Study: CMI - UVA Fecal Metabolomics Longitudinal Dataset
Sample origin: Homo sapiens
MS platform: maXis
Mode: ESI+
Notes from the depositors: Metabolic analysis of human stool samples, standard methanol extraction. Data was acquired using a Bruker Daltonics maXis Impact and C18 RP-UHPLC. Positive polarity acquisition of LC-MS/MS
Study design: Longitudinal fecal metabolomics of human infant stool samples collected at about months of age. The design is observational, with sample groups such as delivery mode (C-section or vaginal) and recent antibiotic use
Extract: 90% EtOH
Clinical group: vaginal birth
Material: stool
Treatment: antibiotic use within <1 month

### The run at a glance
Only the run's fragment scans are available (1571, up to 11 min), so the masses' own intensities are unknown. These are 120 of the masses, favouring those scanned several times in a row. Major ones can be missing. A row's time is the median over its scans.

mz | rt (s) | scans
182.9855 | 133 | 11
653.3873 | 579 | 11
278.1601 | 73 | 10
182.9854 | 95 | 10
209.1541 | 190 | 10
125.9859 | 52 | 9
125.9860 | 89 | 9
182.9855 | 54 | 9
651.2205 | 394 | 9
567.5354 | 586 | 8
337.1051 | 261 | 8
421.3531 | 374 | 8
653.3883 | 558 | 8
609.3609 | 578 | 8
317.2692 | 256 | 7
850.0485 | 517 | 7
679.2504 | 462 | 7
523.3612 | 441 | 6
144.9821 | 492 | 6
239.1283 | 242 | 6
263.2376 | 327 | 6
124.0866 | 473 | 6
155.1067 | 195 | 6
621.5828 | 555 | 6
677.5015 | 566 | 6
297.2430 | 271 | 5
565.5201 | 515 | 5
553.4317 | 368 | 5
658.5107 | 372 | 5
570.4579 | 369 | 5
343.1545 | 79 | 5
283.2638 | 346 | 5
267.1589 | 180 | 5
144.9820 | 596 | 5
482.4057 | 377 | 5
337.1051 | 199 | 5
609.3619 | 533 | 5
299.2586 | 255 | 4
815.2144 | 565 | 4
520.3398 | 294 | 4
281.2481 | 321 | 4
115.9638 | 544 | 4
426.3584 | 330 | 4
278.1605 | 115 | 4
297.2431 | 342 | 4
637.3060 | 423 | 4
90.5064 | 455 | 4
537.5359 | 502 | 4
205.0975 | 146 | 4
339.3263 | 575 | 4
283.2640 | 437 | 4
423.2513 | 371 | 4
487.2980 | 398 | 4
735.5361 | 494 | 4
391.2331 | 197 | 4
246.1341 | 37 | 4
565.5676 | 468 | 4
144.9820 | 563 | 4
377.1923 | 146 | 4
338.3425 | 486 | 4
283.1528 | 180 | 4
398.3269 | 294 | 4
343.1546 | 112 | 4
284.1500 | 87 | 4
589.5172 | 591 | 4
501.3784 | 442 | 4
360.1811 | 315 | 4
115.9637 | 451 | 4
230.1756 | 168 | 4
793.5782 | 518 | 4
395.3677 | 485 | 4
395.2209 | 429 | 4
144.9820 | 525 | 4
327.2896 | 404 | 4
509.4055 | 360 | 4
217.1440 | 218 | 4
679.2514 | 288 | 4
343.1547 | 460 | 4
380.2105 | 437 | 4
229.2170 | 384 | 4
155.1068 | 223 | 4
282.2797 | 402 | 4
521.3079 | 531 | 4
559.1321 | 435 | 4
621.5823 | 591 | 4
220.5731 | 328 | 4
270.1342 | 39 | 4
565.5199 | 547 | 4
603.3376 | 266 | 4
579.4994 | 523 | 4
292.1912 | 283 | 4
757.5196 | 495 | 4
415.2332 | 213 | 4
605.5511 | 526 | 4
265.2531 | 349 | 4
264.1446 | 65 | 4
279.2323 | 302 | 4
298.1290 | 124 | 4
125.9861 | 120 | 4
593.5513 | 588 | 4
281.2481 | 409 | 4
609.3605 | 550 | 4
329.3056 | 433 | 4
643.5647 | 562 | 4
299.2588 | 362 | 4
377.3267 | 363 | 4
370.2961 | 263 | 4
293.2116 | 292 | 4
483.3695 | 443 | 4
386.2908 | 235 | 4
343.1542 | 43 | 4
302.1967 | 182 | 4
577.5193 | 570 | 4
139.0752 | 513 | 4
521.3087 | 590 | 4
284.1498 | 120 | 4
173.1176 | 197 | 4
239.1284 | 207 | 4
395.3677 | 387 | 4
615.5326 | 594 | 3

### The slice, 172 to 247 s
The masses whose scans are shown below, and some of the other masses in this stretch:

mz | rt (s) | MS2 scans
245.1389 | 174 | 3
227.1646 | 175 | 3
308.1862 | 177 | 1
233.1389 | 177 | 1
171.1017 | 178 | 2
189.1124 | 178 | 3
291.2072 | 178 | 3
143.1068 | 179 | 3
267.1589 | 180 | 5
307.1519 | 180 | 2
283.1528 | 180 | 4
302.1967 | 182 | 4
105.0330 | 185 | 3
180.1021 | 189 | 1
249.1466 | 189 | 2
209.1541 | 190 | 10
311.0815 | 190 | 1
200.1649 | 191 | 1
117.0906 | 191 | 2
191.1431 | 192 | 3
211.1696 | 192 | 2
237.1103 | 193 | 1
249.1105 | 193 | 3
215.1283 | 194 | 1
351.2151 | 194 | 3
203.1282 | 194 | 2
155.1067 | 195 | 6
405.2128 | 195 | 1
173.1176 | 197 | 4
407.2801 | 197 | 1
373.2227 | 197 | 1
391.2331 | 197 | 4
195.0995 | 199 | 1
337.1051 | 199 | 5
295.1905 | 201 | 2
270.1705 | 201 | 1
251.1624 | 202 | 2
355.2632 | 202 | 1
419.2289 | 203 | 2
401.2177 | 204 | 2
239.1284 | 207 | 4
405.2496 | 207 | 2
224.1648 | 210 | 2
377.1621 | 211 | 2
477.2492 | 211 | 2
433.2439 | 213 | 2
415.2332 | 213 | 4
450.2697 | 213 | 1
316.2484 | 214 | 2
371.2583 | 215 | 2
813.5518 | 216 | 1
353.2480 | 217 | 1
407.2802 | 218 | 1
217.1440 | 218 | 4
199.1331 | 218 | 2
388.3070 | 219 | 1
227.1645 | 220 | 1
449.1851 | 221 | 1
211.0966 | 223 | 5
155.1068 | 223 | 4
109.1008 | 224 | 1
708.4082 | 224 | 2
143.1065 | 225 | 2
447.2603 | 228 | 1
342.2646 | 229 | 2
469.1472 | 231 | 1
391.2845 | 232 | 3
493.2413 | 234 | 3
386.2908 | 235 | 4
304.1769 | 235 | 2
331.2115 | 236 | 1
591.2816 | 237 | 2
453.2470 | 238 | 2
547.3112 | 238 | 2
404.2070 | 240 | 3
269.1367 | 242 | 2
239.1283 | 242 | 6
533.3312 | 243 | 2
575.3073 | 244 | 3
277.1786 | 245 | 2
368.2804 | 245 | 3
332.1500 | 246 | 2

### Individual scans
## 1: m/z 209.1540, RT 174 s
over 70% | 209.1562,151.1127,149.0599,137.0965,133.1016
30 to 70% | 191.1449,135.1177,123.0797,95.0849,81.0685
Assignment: Small ions: 123.0797 C8H11O+, 95.0849 C7H11+.

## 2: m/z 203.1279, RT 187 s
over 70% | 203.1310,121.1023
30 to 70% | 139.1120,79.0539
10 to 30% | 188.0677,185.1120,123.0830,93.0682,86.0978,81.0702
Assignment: Mass differences fit CH2O2 + H2O to 139.1120. Small ions: 81.0702 C6H9+.

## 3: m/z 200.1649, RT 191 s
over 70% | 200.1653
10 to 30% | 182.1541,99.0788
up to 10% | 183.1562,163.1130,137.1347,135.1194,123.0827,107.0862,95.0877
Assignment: Best ion formula, uncertain: C11H22NO2+.

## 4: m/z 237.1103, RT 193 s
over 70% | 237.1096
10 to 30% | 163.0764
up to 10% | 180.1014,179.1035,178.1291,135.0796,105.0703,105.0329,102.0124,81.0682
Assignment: The ion is C11H18NaO4+. Another ion of the same compound would help confirm this.

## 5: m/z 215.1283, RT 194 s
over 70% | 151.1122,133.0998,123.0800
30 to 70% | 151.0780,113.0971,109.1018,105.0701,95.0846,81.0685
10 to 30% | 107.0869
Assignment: The ion is C11H19O4+.

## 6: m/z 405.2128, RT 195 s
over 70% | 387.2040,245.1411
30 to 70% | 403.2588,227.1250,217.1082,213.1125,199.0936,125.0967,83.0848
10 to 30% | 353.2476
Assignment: Small ions: 83.0848 C6H11+.

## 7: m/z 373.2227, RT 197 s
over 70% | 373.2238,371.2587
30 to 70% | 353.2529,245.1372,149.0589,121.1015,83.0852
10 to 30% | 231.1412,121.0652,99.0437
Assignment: Small ions: 99.0437 C5H7O2+, 83.0852 C6H11+.

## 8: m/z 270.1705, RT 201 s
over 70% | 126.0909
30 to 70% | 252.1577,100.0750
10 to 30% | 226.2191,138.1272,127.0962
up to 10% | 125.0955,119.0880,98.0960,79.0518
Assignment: Ion C14H24NO4+, likely [M+H]+ of C14H23NO4; structure open.
Peak formulas, by exact mass: m/z 138.1272 C9H16N+; m/z 126.0909 C7H12NO+; m/z 125.0955 C8H13O+; m/z 100.0750 C5H10NO+; m/z 98.0960 C6H12N+

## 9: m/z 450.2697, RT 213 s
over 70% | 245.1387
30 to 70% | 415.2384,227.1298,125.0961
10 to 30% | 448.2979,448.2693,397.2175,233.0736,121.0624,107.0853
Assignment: Best ion formula, uncertain: C21H40NO9+.
Peak formulas, by exact mass: m/z 245.1387 C12H21O5+; m/z 227.1298 C15H17NO+•; m/z 125.0961 C8H13O+; m/z 107.0853 C8H11+

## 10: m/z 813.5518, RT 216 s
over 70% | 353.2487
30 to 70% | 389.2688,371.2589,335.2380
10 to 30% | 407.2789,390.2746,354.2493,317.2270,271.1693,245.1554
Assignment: The ion is C48H77O10+.

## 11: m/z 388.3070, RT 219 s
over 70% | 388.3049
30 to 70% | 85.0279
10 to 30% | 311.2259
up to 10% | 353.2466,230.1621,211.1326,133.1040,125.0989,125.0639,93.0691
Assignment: Best ion formula, uncertain: C21H42NO5+. This scan alone may not settle the call.
Peak formulas, by exact mass: m/z 388.3049 C21H42NO5+ (precursor); m/z 211.1326 C12H19O3+; m/z 93.0691 C7H9+; m/z 85.0279 C4H5O2+

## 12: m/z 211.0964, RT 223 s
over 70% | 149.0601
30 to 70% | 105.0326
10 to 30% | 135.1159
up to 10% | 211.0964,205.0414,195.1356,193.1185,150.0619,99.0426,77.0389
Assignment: Best ion formula, uncertain: C11H15O4+.
Ranked candidates for C11H14O4 [M+H]+: 2-(2-Hydroxyethoxy)ethyl benzoate, O=C(OCCOCCO)c1ccccc1 (0.19); not listed (0.81)
Peak formulas, by exact mass: m/z 211.0964 C11H15O4+ (precursor); m/z 149.0601 C9H9O2+ loss of C2H6O2; m/z 105.0326 C7H5O+; m/z 77.0389 C6H5+

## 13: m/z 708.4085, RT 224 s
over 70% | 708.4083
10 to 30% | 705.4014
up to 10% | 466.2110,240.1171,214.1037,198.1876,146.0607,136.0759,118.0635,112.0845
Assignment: Small ions: 136.0759 C8H10NO+. Possible markers: 136.0759 (tyrosine immonium).

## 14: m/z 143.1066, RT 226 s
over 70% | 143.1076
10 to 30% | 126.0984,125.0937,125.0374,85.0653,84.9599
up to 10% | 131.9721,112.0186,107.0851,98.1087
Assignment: Best ion formula, uncertain: C8H15O2+.

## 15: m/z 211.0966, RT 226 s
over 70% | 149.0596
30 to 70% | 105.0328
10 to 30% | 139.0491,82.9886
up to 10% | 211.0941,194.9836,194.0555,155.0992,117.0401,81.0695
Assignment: Ion C11H15O4+, likely [M+H]+ of C11H14O4; structure open. Class: Benzene and substituted derivatives.
Ranked candidates for C11H14O4 [M+H]+: 2-(2-Hydroxyethoxy)ethyl benzoate, O=C(OCCOCCO)c1ccccc1 (0.38); 2-(methoxymethoxy)ethyl benzoate, COCOCCOC(=O)c1ccccc1 (0.16); not listed (0.46)
Peak formulas, by exact mass: m/z 211.0941 C11H15O4+ (precursor); m/z 149.0596 C9H9O2+ loss of C2H6O2; m/z 105.0328 C7H5O+; m/z 81.0695 C6H9+

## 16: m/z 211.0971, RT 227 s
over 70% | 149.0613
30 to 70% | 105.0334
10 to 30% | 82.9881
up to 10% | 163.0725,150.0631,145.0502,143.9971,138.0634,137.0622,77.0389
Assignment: The ion is C11H15O4+. This scan alone may not settle the call. Much of the strong signal is not assigned to this ion.

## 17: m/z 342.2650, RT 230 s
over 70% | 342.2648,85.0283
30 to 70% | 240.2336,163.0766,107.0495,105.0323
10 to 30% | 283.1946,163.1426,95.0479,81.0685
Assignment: Tentatively the lipid CAR 12:1 (C19H36NO4, [M]+). This scan alone may not settle the call.
Peak formulas, by exact mass: m/z 342.2648 C19H36NO4+ (precursor); m/z 107.0495 C7H7O+; m/z 105.0323 C7H5O+; m/z 85.0283 C4H5O2+

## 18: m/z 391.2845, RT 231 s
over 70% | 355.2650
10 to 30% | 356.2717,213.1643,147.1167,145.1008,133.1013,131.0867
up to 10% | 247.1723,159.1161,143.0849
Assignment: The ion is C24H39O4+.

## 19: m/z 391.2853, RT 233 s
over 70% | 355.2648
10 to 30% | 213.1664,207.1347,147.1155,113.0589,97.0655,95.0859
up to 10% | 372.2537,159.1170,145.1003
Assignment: Ion C24H39O4+, likely [M+H]+ of C24H38O4; structure open.

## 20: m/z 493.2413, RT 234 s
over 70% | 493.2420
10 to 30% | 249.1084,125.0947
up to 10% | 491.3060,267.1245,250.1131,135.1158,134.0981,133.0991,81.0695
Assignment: Small ions: 81.0695 C6H9+.

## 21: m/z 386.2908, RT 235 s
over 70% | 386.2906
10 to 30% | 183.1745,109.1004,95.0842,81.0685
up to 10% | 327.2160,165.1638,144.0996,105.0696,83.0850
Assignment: Best ion formula, uncertain: C21H40NO5+. This scan alone may not settle the call.
Ranked candidates for C21H36O5 [M+NH4]+: Carboprost, CCCCCC(C)(O)C=CC1C(O)CC(O)C1CC=CCCCC(=O)O (0.18); not listed (0.82)
Peak formulas, by exact mass: m/z 386.2906 C21H40NO5+ (precursor); m/z 327.2160 C18H31O5+ loss of C3H9N; m/z 183.1745 C12H23O+; m/z 165.1638 C12H21+; m/z 109.1004 C8H13+; m/z 105.0696 C8H9+; m/z 83.0850 C6H11+

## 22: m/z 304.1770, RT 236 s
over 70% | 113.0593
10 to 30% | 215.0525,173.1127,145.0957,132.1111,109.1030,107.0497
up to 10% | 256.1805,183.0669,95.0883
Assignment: Best ion formula, uncertain: C14H26NO6+. This scan alone may not settle the call.
Peak formulas, by exact mass: m/z 113.0593 C6H9O2+; m/z 107.0497 C7H7O+

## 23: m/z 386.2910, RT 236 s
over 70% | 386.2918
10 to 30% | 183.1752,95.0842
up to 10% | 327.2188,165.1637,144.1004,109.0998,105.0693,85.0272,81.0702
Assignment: Small ions: 165.1637 C12H21+, 105.0693 C8H9+, 81.0702 C6H9+.

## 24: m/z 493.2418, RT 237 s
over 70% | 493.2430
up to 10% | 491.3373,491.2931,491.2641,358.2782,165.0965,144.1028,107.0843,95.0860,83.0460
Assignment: Unknown.

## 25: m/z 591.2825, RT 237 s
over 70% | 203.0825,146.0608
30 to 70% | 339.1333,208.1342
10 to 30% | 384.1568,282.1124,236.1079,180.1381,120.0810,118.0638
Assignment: Best ion formula, uncertain: C32H39N4O7+.

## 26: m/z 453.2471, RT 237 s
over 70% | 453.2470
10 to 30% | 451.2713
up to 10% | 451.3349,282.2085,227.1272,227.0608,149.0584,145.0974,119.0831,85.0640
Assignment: Possibly a dimer of the ion at 227.1272.

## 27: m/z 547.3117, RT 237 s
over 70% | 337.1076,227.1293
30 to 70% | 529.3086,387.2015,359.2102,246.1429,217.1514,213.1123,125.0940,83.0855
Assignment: Small ions: 83.0855 C6H11+.

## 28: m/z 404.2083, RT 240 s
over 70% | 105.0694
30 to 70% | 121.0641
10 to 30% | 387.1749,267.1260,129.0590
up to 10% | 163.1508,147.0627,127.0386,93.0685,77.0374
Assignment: Ion C23H26N5O2+, likely [M+H]+ of C23H25N5O2; structure open.
Peak formulas, by exact mass: m/z 121.0641 C8H9O+; m/z 105.0694 C8H9+; m/z 77.0374 C6H5+

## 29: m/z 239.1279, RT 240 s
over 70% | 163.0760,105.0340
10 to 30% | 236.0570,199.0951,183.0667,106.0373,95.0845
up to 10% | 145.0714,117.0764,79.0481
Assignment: Best ion formula, uncertain: C13H19O4+.

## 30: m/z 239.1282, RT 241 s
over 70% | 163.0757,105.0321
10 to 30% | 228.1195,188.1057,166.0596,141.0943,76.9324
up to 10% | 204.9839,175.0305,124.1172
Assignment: Ion C13H19O4+, likely [M+H]+ of C13H18O4; structure open.

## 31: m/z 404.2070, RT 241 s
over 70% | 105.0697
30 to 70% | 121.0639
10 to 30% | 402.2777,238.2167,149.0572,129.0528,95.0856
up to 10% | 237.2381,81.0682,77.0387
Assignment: Best ion formula, uncertain: C22H30NO6+.
Peak formulas, by exact mass: m/z 121.0639 C8H9O+; m/z 105.0697 C8H9+; m/z 95.0856 C7H11+; m/z 77.0387 C6H5+

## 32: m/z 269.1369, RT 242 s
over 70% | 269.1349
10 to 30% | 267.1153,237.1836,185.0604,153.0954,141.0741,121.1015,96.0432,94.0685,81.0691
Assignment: No confident match or formula.

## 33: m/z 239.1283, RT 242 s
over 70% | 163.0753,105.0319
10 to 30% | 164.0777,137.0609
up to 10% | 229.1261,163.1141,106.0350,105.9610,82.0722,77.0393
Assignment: Ion C13H19O4+, likely [M+H]+ of C13H18O4; structure open. Much of the strong signal is not assigned to this ion.

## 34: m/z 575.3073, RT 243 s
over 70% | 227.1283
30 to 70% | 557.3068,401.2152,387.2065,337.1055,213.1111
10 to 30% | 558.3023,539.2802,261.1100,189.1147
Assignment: The ion is C28H47O12+. This scan alone may not settle the call.

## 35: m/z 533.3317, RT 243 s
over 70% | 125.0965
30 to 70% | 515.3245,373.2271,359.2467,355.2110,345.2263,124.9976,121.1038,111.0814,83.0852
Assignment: Best ion formula, uncertain: C27H49O10+. This scan alone may not settle the call.

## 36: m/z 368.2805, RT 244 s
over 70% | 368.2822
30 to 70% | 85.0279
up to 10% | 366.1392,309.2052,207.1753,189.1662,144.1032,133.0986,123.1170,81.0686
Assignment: Candidate ion formulas, none certain: C21H38NO4+ 0.42. Small ions: 123.1170 C9H15+, 85.0279 C4H5O2+.

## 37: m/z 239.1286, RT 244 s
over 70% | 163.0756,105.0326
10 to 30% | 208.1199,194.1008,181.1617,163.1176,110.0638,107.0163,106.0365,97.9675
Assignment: Ion C13H19O4+, likely [M+H]+ of C13H18O4; structure open. Class: Benzene and substituted derivatives. This scan alone may not settle the call.
Peak formulas, by exact mass: m/z 163.0756 C10H11O2+ loss of C3H8O2; m/z 105.0326 C7H5O+

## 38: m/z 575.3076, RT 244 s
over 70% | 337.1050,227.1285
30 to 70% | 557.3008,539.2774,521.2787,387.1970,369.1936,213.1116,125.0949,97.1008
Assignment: The ion is C28H47O12+. This scan alone may not settle the call.

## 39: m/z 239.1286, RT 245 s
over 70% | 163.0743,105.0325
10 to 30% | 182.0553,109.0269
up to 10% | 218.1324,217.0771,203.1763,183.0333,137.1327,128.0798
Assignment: Ion C13H19O4+, likely [M+H]+ of C13H18O4; structure open. Class: Benzene and substituted derivatives. This scan alone may not settle the call.
Ranked candidates for C13H18O4 [M+H]+: 1-(2-hydroxypropoxy)propan-2-yl benzoate, CC(O)COCC(C)OC(=O)c1ccccc1 (0.17); 1-(1-hydroxypropan-2-yloxy)propan-2-yl benzoate, CC(CO)OCC(C)OC(=O)c1ccccc1 (0.08); 2-(2-hydroxypropoxy)propyl benzoate, CC(O)COC(C)COC(=O)c1ccccc1 (0.08); 3-(3-hydroxypropoxy)propyl benzoate, O=C(OCCCOCCCO)c1ccccc1 (0.05); 2-(1-hydroxypropan-2-yloxy)propyl benzoate, CC(CO)OC(C)COC(=O)c1ccccc1 (0.04); not listed (0.58)
Peak formulas, by exact mass: m/z 163.0743 C10H11O2+ loss of C3H8O2; m/z 137.1327 C10H17+; m/z 105.0325 C7H5O+

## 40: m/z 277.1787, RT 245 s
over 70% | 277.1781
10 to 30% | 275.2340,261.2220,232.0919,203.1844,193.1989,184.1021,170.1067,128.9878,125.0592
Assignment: Best ion formula, uncertain: C15H26NaO3+. This scan alone may not settle the call. Much of the strong signal is not assigned to this ion.

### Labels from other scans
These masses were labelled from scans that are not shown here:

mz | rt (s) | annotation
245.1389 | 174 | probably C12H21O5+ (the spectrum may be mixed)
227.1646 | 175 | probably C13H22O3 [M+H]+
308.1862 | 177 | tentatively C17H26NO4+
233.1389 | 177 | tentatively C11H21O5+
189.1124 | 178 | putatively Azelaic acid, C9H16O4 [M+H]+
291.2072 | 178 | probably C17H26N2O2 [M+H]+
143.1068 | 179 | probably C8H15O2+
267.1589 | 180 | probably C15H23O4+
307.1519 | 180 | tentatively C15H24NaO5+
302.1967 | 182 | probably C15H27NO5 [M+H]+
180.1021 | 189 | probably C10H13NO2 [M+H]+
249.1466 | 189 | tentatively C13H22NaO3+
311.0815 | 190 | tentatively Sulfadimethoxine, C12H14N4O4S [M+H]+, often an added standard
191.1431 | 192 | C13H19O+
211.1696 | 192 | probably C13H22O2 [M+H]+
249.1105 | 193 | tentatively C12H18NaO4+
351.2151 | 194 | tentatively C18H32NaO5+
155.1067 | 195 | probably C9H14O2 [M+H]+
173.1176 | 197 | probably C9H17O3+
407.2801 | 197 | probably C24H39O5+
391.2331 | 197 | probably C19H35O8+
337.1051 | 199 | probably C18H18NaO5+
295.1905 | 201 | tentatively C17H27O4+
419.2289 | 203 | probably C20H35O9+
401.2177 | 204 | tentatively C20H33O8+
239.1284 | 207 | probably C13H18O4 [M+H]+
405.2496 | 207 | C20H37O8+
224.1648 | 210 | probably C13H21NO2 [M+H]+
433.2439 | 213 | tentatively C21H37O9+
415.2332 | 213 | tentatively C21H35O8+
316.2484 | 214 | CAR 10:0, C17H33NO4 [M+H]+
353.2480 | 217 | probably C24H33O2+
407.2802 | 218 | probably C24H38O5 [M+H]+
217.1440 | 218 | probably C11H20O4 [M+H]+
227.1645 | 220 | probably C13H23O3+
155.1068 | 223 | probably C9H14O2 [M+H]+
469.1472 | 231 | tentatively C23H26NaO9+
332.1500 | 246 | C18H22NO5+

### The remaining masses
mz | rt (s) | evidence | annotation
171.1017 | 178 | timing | probably [M+H-H2O]+ of the molecule that gives 189.1124 (putatively Azelaic acid)
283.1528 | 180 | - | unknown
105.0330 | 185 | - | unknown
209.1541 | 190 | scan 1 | unknown
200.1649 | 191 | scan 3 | tentatively C11H22NO2+
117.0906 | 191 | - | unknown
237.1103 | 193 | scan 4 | probably C11H18NaO4+
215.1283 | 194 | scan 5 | probably C11H19O4+
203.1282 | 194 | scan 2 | unknown
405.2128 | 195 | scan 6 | unknown
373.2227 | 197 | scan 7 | unknown
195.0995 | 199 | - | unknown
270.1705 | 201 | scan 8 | probably C14H23NO4 [M+H]+
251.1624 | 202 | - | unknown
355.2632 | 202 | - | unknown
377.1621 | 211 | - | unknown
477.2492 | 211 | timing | probably [2M+H]+ of the molecule that gives 239.1284 (C13H18O4)
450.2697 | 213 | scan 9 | tentatively C21H40NO9+
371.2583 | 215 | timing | probably [M+H-2H2O]+ of the molecule that gives 407.2802 (C24H38O5)
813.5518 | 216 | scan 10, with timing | probably [2M+H]+ of the molecule that gives 407.2802 (C24H38O5)
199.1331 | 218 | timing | probably [M+H-H2O]+ of the molecule that gives 217.1440 (C11H20O4)
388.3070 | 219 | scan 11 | tentatively C21H42NO5+
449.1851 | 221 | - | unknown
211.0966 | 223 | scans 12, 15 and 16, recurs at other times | probably C11H14O4 [M+H]+ (perhaps background, or a peak's tail)
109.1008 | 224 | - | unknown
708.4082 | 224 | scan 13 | unknown
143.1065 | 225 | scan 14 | tentatively C8H15O2+
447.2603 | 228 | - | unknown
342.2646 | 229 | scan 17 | tentatively CAR 12:1, C19H36NO4 [M]+
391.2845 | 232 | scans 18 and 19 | probably C24H38O4 [M+H]+
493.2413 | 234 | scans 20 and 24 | unknown
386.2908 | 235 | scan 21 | tentatively C21H40NO5+
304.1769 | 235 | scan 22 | tentatively C14H26NO6+
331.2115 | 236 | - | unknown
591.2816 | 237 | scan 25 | tentatively C32H39N4O7+
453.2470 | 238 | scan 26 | unknown
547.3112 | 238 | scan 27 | unknown
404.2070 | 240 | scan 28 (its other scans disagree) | probably C23H25N5O2 [M+H]+
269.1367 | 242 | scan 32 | unknown
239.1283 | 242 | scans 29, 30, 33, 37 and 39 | probably C13H18O4 [M+H]+
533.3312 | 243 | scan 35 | tentatively C27H49O10+
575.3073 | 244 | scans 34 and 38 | probably C28H47O12+
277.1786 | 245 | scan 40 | tentatively C15H26NaO3+ (the spectrum may be mixed)
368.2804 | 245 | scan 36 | unknown

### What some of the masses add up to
- At 178 s, 2 masses probably come from one molecule, putatively Azelaic acid (C9H16O4): 189.1124 [M+H]+ and 171.1017 [M+H-H2O]+.
- At 207 s, 2 masses probably come from one molecule, C13H18O4: 239.1284 [M+H]+ and 477.2492 [2M+H]+.
- At 218 s, 3 masses probably come from one molecule, C24H38O5: 407.2802 [M+H]+, 371.2583 [M+H-2H2O]+ and 813.5518 [2M+H]+.
- At 218 s, 2 masses probably come from one molecule, C11H20O4: 217.1440 [M+H]+ and 199.1331 [M+H-H2O]+.